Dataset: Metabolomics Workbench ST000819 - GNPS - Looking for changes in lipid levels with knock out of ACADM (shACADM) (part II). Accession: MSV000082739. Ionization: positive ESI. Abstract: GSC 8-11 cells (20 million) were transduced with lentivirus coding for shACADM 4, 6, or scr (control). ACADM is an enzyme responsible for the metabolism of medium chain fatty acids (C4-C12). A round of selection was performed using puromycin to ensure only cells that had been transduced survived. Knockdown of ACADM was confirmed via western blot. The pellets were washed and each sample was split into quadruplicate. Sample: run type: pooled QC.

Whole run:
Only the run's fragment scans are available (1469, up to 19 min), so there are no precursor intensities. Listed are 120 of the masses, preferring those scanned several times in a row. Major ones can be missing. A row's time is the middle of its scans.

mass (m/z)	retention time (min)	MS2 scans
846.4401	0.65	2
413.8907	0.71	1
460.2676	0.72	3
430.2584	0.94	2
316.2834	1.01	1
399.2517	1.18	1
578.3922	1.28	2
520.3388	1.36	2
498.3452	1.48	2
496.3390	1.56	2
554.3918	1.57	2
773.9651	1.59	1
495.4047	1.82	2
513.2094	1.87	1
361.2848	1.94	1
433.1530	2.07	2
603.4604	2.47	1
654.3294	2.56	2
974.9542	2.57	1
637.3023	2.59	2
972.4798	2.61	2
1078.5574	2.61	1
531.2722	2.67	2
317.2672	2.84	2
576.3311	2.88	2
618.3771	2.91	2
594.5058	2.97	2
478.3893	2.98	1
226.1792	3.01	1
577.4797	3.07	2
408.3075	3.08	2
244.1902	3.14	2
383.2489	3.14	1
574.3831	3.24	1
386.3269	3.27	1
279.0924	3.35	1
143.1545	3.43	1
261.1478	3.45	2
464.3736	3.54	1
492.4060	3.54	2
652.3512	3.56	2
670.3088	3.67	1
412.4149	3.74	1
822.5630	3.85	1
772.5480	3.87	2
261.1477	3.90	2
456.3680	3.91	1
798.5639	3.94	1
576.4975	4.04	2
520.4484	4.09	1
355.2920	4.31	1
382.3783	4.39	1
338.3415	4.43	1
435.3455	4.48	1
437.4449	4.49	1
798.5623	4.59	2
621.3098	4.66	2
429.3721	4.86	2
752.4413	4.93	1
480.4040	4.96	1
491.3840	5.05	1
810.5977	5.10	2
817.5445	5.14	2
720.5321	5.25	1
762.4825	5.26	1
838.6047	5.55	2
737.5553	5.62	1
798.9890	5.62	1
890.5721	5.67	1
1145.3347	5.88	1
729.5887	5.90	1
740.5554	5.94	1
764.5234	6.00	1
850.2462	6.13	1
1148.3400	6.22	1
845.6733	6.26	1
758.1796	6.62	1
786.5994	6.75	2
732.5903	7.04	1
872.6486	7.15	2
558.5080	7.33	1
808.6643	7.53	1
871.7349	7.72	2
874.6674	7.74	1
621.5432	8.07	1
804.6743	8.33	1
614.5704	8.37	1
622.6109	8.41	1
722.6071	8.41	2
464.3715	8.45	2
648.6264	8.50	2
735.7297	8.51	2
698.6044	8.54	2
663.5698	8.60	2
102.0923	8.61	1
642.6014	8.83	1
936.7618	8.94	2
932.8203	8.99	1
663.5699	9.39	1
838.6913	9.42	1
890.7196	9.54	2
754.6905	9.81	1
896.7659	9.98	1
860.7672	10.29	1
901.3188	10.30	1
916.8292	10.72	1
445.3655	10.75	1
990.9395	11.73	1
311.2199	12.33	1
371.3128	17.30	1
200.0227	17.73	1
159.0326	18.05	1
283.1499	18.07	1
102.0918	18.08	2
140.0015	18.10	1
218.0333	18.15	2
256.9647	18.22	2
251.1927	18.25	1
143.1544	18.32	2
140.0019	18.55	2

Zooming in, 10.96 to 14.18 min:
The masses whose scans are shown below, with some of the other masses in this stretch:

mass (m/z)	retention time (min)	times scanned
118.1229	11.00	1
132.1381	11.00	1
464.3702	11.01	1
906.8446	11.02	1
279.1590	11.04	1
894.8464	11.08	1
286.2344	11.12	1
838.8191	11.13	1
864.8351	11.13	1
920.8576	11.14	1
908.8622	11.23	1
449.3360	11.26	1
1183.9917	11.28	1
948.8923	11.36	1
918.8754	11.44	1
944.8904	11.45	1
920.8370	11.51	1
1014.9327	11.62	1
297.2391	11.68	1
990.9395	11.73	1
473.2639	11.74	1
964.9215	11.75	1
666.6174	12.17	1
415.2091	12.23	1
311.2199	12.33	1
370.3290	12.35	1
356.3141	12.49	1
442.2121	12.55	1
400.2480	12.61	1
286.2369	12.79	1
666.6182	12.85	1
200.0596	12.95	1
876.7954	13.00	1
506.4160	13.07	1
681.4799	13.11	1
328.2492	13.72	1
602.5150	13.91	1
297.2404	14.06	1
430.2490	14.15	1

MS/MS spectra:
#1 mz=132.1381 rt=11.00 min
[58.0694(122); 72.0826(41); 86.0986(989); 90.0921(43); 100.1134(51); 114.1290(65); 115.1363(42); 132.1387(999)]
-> Composition C7H18NO+; not identified further. This scan alone may not settle the call. Some main peaks are unassigned, so the spectrum may be mixed.

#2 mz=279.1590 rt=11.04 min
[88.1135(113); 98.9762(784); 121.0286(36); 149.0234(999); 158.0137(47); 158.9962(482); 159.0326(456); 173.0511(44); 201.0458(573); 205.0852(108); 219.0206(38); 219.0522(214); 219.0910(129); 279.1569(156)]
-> Reads as calcium adduct ion (CaC10H27N2O4+).

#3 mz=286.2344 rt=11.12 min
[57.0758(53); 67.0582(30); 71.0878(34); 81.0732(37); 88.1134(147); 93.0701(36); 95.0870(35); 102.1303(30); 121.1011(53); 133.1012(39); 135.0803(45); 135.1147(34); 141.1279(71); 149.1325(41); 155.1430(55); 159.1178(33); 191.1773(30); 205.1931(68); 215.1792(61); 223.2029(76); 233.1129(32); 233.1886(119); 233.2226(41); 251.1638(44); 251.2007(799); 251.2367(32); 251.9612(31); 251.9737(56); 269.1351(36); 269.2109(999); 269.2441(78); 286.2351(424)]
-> No annotation.

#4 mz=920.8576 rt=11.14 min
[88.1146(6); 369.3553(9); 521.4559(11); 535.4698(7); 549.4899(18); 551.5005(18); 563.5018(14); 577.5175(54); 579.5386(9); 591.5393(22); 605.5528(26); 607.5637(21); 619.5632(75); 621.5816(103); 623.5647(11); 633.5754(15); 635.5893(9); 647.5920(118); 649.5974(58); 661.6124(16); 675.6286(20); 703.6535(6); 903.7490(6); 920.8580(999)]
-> Composition C58H114NO6+; not identified further. Class: Glycerolipids.
Fragment ions:
521.4559 = C33H61O4+
535.4698 = C34H63O4+
549.4899 = C35H65O4+
551.5005 = C35H67O4+
563.5018 = C36H67O4+
577.5175 = C37H69O4+
605.5528 = C39H73O4+
607.5637 = C39H75O4+
619.5632 = C40H75O4+
621.5816 = C40H77O4+
661.6124 = C43H81O4+
675.6286 = C44H83O4+
920.8580 = C58H114NO6+ (precursor)

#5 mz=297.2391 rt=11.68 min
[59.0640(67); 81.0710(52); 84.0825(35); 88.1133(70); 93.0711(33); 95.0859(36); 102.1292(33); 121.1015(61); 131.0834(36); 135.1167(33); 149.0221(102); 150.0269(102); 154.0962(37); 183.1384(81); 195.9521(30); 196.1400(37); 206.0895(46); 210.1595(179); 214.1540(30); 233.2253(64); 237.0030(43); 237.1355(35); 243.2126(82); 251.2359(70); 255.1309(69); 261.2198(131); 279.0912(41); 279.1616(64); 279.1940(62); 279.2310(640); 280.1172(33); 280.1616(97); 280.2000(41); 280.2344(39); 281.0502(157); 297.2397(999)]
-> Neutral losses: 2 H2O to 261.2198. Low-mass fragments fit 95.0859 C7H11+.

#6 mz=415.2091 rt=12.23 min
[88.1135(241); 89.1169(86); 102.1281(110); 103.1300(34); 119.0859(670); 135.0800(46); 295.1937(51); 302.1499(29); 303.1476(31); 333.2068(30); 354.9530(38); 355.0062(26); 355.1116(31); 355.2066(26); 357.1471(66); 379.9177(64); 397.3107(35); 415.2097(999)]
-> Low-mass fragments fit 119.0859 C9H11+, 102.1281 C6H16N+.

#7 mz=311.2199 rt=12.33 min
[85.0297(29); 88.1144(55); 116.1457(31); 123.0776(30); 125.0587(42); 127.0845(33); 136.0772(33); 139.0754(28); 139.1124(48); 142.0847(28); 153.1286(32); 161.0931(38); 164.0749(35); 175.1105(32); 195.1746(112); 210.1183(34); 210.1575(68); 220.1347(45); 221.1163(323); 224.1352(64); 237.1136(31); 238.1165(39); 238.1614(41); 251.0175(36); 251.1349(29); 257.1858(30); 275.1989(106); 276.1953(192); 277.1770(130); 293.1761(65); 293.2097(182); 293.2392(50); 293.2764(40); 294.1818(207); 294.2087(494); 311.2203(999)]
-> Ion formula probably C18H31O4+.

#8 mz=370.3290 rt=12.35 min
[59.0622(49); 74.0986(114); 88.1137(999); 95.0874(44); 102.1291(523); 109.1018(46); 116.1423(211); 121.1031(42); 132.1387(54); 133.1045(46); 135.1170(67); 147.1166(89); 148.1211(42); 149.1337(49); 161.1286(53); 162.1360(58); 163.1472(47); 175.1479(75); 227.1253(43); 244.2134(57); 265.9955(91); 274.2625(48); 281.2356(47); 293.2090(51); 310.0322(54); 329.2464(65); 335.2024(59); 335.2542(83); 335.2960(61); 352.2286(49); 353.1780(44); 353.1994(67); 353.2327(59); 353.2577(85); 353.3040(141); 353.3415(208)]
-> Neutral losses: NH3 to 353.3040. Low-mass fragments fit 147.1166 C11H15+, 135.1170 C10H15+, 132.1387 C7H18NO+.

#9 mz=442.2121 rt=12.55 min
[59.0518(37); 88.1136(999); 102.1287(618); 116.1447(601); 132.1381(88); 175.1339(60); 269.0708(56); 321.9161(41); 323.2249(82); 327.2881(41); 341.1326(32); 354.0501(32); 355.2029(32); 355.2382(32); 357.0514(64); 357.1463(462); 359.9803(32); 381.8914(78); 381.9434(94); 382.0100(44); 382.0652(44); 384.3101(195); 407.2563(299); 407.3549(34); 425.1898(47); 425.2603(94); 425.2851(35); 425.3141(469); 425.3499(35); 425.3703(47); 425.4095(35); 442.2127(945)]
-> Low-mass fragments fit 132.1381 C7H18NO+, 102.1287 C6H16N+.

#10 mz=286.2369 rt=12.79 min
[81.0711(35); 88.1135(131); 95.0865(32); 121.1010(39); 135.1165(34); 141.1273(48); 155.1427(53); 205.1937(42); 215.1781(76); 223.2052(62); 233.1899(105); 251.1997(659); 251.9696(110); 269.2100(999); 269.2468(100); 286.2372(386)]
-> Ion formula probably C16H32NO3+.
Fragment ions:
141.1273 = C9H17O+
155.1427 = C10H19O+
223.2052 = C15H27O+
233.1899 = C16H25O+
251.1997 = C16H27O2+
269.2100 = C16H29O3+
286.2372 = C16H32NO3+ (precursor)

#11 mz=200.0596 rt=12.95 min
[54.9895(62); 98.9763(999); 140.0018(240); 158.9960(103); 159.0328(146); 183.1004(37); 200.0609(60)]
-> Reads as calcium adduct ion (CaC7H14NO3+).

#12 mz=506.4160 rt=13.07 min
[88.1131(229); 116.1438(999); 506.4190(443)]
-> Candidate ion formulas, none certain: C31H56NO4+ 0.21. Low-mass fragments fit 116.1438 C7H18N+.

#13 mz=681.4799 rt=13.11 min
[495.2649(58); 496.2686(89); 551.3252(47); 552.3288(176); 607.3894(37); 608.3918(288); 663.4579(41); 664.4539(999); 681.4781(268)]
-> Candidate ion formulas, none certain: C41H65N2O6+ 0.22. Neutral losses: NH3 to 664.4539.

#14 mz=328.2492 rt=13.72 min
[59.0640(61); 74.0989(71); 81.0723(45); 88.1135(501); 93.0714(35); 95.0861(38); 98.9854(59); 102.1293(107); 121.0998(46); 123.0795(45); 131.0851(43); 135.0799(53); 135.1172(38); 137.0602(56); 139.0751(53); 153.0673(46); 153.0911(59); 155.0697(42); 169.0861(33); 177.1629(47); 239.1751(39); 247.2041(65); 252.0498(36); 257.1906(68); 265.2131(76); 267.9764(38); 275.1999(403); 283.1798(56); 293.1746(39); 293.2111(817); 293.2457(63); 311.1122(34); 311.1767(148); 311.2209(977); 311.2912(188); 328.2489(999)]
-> Ion formula probably C18H34NO4+.
Fragment ions:
123.0795 = C8H11O+
131.0851 = C10H11+
135.0799 = C9H11O+
137.0602 = C8H9O2+
139.0751 = C8H11O2+
153.0911 = C9H13O2+
155.0697 = C8H11O3+
177.1629 = C13H21+
257.1906 = C18H25O+
275.1999 = C18H27O2+
293.2111 = C18H29O3+
311.2209 = C18H31O4+
328.2489 = C18H34NO4+ (precursor)

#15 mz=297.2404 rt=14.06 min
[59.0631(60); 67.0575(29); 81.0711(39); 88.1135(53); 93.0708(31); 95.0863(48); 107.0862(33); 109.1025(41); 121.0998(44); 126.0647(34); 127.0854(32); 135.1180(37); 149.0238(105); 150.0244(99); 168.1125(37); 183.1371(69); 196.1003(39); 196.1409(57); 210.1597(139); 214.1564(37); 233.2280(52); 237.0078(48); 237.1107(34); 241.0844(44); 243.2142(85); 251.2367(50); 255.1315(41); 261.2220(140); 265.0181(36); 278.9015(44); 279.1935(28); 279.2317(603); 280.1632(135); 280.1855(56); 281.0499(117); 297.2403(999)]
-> Ion formula probably C18H33O3+.
Fragment ions:
93.0708 = C7H9+
95.0863 = C7H11+
107.0862 = C8H11+
183.1371 = C11H19O2+
251.2367 = C17H31O+
261.2220 = C18H29O+
279.2317 = C18H31O2+
297.2403 = C18H33O3+ (precursor)

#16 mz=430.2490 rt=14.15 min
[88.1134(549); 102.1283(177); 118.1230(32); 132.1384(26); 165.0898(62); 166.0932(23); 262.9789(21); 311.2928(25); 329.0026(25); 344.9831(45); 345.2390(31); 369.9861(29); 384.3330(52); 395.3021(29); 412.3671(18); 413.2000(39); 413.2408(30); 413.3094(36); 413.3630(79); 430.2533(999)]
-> Low-mass fragments fit 118.1230 C6H16NO+, 102.1283 C6H16N+.

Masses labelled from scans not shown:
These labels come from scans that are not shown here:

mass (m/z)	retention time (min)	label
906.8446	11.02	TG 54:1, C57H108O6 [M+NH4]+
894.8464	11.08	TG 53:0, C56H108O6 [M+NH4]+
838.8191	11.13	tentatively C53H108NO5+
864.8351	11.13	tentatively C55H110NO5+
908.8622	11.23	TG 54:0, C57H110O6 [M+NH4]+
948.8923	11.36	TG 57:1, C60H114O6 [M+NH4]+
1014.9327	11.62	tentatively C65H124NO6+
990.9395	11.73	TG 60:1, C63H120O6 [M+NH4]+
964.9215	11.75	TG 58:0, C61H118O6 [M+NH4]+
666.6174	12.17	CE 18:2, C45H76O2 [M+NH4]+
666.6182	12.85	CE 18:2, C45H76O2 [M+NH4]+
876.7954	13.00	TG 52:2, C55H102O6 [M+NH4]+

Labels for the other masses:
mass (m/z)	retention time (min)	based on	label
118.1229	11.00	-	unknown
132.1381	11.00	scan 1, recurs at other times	probably C7H18NO+ (the spectrum may be mixed) (perhaps background, or a peak's tail)
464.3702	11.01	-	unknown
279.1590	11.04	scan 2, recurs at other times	probably a calcium adduct ion (perhaps background, or a peak's tail)
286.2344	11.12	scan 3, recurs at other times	unknown (perhaps background, or a peak's tail)
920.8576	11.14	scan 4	C58H114NO6+
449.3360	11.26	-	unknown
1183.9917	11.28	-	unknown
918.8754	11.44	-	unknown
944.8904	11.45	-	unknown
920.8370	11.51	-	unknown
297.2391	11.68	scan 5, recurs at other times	unknown (perhaps background, or a peak's tail)
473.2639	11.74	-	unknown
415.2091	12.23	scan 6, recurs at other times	unknown (perhaps background, or a peak's tail)
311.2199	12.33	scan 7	tentatively C18H31O4+
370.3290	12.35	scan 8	unknown
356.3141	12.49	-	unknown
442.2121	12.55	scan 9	unknown
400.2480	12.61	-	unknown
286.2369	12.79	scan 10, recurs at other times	tentatively C16H32NO3+ (perhaps background, or a peak's tail)
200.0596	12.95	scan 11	probably a calcium adduct ion
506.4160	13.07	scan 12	unknown
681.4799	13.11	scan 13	unknown
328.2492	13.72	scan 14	tentatively C18H34NO4+
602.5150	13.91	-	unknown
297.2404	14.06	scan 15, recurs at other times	tentatively C18H33O3+ (perhaps background, or a peak's tail)
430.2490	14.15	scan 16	unknown